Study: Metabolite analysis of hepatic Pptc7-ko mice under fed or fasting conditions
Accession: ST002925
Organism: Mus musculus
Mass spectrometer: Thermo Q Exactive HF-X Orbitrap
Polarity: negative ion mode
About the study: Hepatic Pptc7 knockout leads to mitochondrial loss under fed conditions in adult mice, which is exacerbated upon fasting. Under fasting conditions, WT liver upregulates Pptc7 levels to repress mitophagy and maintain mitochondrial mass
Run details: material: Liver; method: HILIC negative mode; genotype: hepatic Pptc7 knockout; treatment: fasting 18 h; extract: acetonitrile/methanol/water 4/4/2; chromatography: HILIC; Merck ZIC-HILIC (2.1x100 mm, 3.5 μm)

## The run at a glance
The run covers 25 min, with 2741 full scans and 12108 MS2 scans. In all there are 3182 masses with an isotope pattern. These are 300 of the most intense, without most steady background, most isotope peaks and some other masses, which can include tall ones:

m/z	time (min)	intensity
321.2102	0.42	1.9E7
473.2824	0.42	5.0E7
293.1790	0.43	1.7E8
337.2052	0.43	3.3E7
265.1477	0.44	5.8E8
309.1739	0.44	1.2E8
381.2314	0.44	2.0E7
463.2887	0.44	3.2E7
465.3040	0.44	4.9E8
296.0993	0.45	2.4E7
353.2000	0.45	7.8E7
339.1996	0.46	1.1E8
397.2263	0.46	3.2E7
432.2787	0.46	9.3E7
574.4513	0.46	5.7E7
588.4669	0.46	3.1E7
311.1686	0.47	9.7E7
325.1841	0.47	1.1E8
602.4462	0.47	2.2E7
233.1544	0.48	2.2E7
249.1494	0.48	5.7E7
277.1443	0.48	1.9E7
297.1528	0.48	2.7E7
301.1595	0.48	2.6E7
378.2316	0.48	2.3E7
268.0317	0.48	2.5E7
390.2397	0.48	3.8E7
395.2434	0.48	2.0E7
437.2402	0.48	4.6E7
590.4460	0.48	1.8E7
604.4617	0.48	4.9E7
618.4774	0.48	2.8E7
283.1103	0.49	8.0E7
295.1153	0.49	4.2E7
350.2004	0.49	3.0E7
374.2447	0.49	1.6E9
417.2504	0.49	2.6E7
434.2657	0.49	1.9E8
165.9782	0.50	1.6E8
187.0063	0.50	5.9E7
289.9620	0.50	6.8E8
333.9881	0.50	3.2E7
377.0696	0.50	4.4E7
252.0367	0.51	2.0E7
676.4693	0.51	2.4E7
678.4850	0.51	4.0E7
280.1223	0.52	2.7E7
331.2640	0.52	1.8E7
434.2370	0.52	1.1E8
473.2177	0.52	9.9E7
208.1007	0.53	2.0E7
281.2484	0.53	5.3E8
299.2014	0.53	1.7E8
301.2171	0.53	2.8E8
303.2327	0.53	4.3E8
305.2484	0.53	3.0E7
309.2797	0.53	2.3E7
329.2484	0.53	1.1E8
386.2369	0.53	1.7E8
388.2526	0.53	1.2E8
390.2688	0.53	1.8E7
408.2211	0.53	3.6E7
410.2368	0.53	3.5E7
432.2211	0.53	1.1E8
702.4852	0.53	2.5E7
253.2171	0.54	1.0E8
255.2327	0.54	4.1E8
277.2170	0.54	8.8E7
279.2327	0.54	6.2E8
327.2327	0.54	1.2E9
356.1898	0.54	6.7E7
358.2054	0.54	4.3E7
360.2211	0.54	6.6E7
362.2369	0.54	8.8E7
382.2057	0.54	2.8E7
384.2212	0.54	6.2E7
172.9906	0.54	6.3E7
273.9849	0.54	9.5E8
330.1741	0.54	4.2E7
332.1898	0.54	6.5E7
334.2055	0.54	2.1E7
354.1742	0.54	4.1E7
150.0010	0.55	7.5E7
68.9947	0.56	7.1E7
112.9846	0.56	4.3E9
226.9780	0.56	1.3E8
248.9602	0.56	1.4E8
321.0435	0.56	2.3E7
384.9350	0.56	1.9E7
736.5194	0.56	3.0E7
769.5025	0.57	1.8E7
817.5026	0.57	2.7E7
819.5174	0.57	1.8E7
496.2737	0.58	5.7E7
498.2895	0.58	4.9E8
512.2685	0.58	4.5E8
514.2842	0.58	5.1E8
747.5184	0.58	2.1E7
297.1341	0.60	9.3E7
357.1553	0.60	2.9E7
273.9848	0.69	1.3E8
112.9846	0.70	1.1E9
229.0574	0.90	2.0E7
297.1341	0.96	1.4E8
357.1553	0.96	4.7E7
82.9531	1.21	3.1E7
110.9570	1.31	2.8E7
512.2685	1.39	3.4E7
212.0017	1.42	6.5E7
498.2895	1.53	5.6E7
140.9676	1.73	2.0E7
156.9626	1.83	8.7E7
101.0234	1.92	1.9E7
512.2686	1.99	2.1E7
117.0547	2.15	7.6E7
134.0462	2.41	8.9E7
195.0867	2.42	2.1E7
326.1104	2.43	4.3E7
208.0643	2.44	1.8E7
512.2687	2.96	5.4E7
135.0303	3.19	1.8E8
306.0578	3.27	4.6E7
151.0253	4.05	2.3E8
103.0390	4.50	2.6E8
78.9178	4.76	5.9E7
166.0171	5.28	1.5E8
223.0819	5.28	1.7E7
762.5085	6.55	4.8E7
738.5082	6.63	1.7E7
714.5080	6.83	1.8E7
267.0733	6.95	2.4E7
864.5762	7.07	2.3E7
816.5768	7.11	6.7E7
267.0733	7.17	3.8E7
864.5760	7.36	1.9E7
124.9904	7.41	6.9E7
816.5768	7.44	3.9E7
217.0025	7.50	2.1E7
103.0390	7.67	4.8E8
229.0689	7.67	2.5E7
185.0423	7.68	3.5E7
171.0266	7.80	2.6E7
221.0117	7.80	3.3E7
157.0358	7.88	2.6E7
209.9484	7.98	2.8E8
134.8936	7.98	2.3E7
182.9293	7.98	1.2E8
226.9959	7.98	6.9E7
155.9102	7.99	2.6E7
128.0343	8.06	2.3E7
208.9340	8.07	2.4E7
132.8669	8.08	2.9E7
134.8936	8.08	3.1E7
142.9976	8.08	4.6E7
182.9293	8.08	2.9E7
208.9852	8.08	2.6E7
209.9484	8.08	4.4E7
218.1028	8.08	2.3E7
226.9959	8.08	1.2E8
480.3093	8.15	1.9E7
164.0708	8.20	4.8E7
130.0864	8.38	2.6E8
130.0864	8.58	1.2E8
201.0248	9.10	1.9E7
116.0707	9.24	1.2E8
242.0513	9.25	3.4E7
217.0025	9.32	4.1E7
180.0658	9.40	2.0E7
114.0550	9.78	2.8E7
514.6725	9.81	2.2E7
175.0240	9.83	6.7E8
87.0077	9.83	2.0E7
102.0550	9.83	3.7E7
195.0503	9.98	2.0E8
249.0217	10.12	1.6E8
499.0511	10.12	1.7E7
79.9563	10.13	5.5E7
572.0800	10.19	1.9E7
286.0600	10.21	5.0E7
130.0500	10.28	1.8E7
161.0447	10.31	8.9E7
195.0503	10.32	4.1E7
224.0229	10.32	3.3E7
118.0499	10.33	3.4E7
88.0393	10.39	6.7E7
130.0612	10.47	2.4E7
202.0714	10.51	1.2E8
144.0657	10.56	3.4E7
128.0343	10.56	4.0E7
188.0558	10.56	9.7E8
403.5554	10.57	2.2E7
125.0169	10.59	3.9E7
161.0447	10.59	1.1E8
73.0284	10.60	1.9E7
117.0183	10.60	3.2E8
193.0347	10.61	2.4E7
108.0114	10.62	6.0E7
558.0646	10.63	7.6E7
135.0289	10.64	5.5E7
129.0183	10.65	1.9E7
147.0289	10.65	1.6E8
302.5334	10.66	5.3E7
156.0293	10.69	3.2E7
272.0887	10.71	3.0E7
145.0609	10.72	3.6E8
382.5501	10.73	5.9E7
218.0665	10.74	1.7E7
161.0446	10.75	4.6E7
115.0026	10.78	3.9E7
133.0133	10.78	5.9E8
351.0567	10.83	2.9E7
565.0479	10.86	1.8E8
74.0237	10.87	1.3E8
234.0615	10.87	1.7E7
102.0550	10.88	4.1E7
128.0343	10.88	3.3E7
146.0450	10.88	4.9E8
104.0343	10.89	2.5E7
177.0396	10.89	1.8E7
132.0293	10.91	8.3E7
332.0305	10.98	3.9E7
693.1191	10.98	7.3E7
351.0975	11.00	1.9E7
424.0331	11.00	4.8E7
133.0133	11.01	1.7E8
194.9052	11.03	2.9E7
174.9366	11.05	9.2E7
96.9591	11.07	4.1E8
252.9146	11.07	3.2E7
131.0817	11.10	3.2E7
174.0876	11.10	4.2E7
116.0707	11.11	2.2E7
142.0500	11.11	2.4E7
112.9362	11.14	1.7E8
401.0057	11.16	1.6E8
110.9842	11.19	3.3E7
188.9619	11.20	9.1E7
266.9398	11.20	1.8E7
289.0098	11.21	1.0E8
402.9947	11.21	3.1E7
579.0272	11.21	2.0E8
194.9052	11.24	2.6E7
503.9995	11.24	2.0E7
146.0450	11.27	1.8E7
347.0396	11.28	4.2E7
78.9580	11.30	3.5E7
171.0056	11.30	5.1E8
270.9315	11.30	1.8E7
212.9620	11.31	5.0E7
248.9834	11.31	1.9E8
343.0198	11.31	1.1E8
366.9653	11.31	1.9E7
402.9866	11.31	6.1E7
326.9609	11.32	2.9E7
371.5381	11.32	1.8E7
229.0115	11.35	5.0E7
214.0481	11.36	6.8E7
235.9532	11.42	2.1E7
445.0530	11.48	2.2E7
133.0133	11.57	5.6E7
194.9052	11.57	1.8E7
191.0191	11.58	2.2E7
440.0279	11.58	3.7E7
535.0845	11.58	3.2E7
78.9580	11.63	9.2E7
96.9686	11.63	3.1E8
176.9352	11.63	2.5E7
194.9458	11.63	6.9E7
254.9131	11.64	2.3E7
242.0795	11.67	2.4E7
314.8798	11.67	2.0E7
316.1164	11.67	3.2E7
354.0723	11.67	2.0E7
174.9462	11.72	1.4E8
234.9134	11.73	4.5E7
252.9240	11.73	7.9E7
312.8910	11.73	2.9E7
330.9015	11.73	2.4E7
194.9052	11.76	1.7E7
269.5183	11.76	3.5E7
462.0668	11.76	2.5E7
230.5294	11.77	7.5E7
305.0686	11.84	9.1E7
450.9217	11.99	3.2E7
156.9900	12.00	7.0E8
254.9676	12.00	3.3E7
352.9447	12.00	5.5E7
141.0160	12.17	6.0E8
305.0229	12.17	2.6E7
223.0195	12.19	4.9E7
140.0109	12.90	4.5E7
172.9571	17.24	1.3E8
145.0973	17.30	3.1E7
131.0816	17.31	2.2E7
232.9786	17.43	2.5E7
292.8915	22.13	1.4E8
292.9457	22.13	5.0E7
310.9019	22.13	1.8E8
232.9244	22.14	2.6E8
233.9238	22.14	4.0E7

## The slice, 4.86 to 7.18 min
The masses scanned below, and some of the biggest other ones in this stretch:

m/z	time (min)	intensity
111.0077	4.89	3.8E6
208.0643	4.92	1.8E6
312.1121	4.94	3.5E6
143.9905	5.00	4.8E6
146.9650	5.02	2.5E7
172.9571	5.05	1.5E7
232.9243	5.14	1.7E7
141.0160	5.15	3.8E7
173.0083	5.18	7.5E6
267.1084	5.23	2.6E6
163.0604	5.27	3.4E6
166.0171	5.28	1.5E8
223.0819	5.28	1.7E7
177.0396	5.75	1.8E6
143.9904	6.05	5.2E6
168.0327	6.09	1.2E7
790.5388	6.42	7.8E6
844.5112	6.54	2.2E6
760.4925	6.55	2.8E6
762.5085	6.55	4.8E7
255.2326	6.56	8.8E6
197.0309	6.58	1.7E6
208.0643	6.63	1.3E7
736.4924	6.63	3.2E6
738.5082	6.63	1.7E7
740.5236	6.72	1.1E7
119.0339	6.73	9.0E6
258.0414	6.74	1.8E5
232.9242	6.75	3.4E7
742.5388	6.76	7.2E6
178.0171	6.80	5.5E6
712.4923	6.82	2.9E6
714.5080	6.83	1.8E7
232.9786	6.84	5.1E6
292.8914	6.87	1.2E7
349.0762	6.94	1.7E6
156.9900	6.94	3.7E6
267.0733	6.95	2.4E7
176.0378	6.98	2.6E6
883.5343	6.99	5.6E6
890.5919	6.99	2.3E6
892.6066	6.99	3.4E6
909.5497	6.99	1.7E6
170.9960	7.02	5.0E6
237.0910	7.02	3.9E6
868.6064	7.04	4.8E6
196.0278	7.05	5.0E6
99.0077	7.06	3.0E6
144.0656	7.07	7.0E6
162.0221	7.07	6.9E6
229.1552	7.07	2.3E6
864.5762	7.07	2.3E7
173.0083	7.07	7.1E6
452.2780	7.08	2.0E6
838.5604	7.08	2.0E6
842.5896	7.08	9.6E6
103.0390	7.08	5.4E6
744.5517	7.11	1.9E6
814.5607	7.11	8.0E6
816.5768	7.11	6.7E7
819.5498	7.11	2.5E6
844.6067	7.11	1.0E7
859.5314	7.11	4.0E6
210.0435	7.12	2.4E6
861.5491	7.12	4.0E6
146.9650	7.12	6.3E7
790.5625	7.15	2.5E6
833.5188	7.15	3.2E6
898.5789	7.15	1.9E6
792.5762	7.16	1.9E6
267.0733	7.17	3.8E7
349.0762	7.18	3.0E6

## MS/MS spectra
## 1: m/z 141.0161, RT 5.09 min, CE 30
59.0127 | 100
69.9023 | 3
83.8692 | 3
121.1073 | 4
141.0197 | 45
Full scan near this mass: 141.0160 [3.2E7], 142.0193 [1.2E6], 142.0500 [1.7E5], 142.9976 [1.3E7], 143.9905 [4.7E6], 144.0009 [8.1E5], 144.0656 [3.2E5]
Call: Best ion formula, uncertain: C4H6NaO4-. This ion alone may not settle the call. (p = 0.50).
Fragment ions:
59.0127 = C2H3O2- loss of C2H3NaO2

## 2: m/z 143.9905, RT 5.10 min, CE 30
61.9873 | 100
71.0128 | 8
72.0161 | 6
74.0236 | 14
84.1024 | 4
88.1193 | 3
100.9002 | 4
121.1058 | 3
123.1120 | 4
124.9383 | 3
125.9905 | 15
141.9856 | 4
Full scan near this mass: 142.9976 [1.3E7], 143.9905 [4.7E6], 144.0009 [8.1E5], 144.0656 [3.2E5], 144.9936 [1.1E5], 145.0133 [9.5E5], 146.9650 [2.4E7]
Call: No formula scored well. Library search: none.

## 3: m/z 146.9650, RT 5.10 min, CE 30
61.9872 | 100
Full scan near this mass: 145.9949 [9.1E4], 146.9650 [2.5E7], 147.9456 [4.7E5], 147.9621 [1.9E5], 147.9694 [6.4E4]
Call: Likely inorganic or metal-containing ion. (p = 0.65)

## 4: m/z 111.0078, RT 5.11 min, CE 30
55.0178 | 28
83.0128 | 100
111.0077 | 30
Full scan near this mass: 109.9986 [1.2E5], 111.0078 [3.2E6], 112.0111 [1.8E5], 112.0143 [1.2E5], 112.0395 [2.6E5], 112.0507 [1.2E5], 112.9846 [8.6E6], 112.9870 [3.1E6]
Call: Precursor loses CO to 83.0128. No formula scored well. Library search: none.

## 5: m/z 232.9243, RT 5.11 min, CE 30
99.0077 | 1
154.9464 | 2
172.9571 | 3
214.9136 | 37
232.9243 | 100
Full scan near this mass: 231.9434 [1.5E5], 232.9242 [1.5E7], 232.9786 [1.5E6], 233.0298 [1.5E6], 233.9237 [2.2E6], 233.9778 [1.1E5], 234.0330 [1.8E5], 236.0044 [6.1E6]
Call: Likely inorganic or metal-containing ion. (p = 0.80)

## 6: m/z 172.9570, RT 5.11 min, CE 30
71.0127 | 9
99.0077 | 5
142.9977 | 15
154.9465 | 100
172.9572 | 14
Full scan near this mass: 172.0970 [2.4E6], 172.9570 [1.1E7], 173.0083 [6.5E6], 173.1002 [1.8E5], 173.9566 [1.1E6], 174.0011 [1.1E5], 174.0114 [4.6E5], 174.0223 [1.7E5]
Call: Likely inorganic or metal-containing ion. (p = 0.80)

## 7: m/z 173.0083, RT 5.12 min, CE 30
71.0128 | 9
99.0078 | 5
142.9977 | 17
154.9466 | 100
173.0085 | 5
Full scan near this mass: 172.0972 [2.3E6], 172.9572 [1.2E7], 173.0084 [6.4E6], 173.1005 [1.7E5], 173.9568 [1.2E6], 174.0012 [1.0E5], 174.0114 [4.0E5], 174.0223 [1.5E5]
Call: The ion is C6H5O6-. This scan alone may not settle the call. Some main peaks are unassigned, so the spectrum may be mixed. The spectrum may be mixed.

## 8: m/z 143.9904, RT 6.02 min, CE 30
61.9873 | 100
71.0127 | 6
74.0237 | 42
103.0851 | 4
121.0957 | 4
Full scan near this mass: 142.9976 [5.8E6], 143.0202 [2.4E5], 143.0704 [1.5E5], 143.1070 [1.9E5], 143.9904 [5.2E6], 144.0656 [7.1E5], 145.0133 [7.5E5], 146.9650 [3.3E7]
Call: No formula scored well. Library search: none.

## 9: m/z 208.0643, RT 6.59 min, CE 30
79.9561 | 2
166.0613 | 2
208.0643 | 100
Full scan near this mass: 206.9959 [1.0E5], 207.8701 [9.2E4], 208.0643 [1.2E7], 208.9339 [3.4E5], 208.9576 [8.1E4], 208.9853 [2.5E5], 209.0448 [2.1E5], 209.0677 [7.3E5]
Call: [M-H]- of C7H15NO4S, probably 3[N-Morpholino]propane sulfonic acid, O=S(=O)(O)CCCN1CCOCC1. (p = 0.77).
Candidates for C7H15NO4S [M-H]-, with the chance of each:
3[N-Morpholino]propane sulfonic acid, O=S(=O)(O)CCCN1CCOCC1, p=0.77
something else, p=0.23

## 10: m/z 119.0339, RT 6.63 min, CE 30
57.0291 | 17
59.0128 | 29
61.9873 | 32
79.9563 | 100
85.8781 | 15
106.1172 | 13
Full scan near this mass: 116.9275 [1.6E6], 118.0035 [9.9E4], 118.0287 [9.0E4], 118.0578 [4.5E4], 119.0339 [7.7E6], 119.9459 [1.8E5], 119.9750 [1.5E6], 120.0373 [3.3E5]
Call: Precursor loses C2H4O2 to 59.0128. No formula scored well. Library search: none.

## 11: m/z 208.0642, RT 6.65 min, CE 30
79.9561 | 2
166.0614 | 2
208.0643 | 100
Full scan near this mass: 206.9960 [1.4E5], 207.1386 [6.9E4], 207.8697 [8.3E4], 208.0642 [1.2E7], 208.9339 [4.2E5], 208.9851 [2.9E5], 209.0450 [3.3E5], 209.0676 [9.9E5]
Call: [M-H]- of C7H15NO4S, probably 3[N-Morpholino]propane sulfonic acid, O=S(=O)(O)CCCN1CCOCC1. (p = 0.77).
Candidates for C7H15NO4S [M-H]-, with the chance of each:
3[N-Morpholino]propane sulfonic acid, O=S(=O)(O)CCCN1CCOCC1, p=0.77
something else, p=0.23

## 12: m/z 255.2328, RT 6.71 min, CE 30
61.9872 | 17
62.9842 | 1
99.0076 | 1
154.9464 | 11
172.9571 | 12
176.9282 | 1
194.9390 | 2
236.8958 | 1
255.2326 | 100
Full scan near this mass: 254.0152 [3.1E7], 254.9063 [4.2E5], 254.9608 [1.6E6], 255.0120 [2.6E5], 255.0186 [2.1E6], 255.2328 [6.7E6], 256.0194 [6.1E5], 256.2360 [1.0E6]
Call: The ion is C16H31O2-. This scan alone may not settle the call.

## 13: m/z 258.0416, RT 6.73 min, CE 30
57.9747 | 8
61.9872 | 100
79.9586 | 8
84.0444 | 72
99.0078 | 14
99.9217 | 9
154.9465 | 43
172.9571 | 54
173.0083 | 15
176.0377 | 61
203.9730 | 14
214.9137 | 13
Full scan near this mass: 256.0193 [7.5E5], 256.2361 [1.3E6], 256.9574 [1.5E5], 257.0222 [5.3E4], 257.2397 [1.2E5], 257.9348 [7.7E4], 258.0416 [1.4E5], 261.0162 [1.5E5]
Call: Likely inorganic or metal-containing ion. (p = 0.80)

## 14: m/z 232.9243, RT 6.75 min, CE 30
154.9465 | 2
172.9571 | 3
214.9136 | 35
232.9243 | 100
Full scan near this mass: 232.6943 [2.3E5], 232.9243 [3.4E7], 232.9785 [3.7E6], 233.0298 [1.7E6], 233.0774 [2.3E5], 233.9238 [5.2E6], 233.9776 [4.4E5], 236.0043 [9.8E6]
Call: Likely inorganic or metal-containing ion. (p = 0.80)

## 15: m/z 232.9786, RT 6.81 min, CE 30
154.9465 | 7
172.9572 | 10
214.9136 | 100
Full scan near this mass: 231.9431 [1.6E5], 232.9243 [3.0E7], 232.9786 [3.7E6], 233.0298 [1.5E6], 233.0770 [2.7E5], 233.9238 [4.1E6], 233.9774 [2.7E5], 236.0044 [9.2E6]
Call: Likely inorganic or metal-containing ion. (p = 0.80) The spectrum may be mixed.

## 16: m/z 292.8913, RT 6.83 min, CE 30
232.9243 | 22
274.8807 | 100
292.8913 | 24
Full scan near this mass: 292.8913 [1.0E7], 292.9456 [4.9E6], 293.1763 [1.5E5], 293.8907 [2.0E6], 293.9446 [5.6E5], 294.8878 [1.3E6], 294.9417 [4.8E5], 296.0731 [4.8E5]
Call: Likely inorganic or metal-containing ion. This scan alone may not settle the call. (p = 0.78)

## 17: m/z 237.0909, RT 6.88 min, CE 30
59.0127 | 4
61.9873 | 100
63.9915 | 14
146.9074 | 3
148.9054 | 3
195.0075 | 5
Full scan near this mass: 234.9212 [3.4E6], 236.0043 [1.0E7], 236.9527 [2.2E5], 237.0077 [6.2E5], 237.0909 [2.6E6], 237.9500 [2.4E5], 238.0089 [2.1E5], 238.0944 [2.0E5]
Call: Ranked ion formulas (unconfirmed): C8H17N2O4S-, score 0.57. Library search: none.

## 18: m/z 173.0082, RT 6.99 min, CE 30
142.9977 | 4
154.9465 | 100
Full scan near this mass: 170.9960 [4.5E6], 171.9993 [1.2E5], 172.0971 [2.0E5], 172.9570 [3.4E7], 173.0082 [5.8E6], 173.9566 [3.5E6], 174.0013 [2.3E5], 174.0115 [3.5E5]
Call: The ion is C6H5O6-. This scan alone may not settle the call. Some main peaks are unassigned, so the spectrum may be mixed. The spectrum may be mixed.

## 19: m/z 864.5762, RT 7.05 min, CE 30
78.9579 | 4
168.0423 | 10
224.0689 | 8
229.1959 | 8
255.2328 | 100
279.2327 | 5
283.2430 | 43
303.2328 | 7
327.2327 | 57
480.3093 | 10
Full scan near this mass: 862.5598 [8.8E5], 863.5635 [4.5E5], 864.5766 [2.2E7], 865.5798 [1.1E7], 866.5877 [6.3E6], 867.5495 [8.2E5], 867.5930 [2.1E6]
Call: The ion is C48H83NO10P-. (p = 0.98). Class: Glycerophospholipids.
Fragment ions:
168.0423 = C4H11NO4P-
224.0689 = C7H15NO5P-
229.1959 = C17H25-
480.3093 = C30H42NO4-

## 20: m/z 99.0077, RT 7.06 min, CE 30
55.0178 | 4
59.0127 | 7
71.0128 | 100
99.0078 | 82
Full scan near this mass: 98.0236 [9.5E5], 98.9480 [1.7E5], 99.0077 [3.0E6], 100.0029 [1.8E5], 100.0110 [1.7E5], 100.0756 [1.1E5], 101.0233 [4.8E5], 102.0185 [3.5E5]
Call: Precursor loses CO to 71.0128. No formula scored well. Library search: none.

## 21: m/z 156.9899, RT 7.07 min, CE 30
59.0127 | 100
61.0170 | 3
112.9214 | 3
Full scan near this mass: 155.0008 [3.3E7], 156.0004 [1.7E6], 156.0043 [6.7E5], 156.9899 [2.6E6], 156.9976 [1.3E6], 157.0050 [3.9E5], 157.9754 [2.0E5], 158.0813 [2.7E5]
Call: Precursor loses H3PO4 to 59.0127. No formula scored well. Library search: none.

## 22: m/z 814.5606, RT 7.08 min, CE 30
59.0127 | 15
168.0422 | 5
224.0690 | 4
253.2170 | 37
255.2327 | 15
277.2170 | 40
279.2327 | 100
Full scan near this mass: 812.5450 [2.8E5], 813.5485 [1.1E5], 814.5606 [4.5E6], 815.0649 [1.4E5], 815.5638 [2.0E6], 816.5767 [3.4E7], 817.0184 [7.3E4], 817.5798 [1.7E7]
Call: Best ion formula, uncertain: C44H81NO10P-. (p = 0.89). Class: Glycerophospholipids.
Fragment ions:
59.0127 = C2H3O2-
168.0422 = C4H11NO4P-

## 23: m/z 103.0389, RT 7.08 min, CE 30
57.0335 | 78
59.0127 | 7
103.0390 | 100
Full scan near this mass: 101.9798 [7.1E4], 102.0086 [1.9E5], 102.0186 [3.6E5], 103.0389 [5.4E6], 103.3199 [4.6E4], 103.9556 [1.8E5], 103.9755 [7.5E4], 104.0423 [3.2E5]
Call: Precursor loses CH2O2 to 57.0335. No formula scored well. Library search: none.

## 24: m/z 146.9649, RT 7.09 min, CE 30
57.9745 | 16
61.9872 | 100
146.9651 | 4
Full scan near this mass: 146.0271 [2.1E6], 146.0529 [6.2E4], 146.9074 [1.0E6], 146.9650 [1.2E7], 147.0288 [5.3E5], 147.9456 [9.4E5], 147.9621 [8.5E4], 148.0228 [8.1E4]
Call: Likely inorganic or metal-containing ion. (p = 0.65)

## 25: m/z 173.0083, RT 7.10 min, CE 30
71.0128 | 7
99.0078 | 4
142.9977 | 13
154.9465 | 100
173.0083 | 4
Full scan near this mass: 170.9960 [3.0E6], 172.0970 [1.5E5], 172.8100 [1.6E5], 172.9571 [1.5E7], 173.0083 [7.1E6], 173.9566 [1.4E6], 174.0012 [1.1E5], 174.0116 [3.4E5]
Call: The ion is C6H5O6-. This scan alone may not settle the call. Some main peaks are unassigned, so the spectrum may be mixed. The spectrum may be mixed.

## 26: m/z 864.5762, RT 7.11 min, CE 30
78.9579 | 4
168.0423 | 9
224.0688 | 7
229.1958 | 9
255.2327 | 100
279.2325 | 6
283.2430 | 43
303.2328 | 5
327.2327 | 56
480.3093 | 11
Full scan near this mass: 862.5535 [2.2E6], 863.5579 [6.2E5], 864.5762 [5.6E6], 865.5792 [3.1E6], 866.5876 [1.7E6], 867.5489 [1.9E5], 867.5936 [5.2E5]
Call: The ion is C48H83NO10P-. (p = 0.98). Class: Glycerophospholipids.
Fragment ions:
78.9579 = O3P-
168.0423 = C4H11NO4P-
224.0688 = C7H15NO5P-
229.1958 = C17H25-
279.2325 = C18H31O2-
480.3093 = C30H42NO4-

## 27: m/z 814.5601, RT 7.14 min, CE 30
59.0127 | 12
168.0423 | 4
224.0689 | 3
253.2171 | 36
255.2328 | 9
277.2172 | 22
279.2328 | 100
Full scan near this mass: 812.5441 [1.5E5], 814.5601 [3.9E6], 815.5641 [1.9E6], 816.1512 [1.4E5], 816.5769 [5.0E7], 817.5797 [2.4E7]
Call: Probably PC 34:3, C42H78NO8P, as [M+CH3COO]-. (p = 0.89).
Fragment ions:
59.0127 = C2H3O2-
168.0423 = C4H11NO4P-

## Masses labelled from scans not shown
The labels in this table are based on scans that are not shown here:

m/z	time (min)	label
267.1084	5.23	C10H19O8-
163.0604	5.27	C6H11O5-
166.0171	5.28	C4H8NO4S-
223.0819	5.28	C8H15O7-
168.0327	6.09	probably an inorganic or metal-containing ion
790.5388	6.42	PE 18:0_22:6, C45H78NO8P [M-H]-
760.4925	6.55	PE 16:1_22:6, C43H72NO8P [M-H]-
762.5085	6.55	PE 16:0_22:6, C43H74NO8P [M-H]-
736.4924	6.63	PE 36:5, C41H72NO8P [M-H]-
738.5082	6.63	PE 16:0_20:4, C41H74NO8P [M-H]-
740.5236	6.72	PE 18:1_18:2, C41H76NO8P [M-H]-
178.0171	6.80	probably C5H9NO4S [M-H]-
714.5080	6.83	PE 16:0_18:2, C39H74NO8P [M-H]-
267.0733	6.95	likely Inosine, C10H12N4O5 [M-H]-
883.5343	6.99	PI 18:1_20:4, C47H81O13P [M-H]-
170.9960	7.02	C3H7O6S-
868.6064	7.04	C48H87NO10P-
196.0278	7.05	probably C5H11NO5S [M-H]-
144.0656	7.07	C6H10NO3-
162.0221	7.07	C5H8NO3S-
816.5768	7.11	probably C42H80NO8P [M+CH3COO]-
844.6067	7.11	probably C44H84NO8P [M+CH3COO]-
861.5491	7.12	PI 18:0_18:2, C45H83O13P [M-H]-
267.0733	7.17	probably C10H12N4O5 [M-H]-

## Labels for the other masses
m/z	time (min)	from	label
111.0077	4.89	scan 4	unknown
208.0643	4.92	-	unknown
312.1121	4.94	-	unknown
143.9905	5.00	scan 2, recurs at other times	unknown (perhaps background, or a peak's tail)
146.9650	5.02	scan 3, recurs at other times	probably an inorganic or metal-containing ion (perhaps background, or a peak's tail)
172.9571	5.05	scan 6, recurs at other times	probably an inorganic or metal-containing ion (perhaps background, or a peak's tail)
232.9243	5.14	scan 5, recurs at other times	probably an inorganic or metal-containing ion (perhaps background, or a peak's tail)
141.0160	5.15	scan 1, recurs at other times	tentatively C4H6NaO4- (perhaps background, or a peak's tail)
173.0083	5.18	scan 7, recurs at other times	probably C6H5O6- (the spectrum may be mixed) (perhaps background, or a peak's tail)
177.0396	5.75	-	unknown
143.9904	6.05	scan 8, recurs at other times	unknown (perhaps background, or a peak's tail)
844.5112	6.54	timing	probably [M-H+CH3COONa]- of the molecule that gives 762.5085 (PE 16:0_22:6)
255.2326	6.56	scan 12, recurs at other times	probably C16H31O2- (perhaps background, or a peak's tail)
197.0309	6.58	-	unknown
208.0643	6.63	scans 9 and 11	likely 3[N-Morpholino]propane sulfonic acid, C7H15NO4S [M-H]-, usually a lab contaminant
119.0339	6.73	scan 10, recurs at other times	unknown (perhaps background, or a peak's tail)
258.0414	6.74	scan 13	probably an inorganic or metal-containing ion
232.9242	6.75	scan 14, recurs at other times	probably an inorganic or metal-containing ion (perhaps background, or a peak's tail)
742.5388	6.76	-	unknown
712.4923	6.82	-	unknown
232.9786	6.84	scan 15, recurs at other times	probably an inorganic or metal-containing ion (perhaps background, or a peak's tail)
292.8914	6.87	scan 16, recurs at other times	probably an inorganic or metal-containing ion (perhaps background, or a peak's tail)
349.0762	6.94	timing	probably [M-H+CH3COONa]- of the molecule that gives 267.0733 (likely Inosine)
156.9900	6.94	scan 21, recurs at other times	unknown (perhaps background, or a peak's tail)
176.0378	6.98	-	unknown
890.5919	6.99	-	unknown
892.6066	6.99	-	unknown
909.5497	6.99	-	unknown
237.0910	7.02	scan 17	unknown
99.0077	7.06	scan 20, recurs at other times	unknown (perhaps background, or a peak's tail)
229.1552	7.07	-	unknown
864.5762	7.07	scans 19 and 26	C48H83NO10P-
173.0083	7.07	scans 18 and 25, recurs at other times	probably C6H5O6- (the spectrum may be mixed) (perhaps background, or a peak's tail)
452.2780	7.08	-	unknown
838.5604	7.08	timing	probably [M-H+CH3COONa]- of the molecule that gives 816.5768 (C42H80NO8P)
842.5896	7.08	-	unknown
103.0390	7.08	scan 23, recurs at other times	unknown (perhaps background, or a peak's tail)
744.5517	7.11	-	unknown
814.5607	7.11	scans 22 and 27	likely PC 34:3, C42H78NO8P [M+CH3COO]-
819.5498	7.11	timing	probably [M+NO3]- of the molecule that gives 816.5768 (C42H80NO8P)
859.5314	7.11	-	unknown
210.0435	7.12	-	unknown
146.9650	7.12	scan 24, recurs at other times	probably an inorganic or metal-containing ion (perhaps background, or a peak's tail)
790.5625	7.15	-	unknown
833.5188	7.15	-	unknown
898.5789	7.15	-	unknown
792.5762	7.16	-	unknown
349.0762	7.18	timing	probably [M-H+CH3COONa]- of the molecule that gives 267.0733 (C10H12N4O5)

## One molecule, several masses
- At 6.55 min, 2 masses probably come from one molecule, PE 16:0_22:6 (C43H74NO8P): 762.5085 [M-H]- and 844.5112 [M-H+CH3COONa]-.
- At 6.95 min, 2 masses probably come from one molecule, likely Inosine (C10H12N4O5): 267.0733 [M-H]- and 349.0762 [M-H+CH3COONa]-.
- At 7.11 min, 3 masses probably come from one molecule, C42H80NO8P: 816.5768 [M+CH3COO]-, 819.5498 [M+NO3]- and 838.5604 [M-H+CH3COONa]-.
- At 7.17 min, 2 masses probably come from one molecule, C10H12N4O5: 267.0733 [M-H]- and 349.0762 [M-H+CH3COONa]-.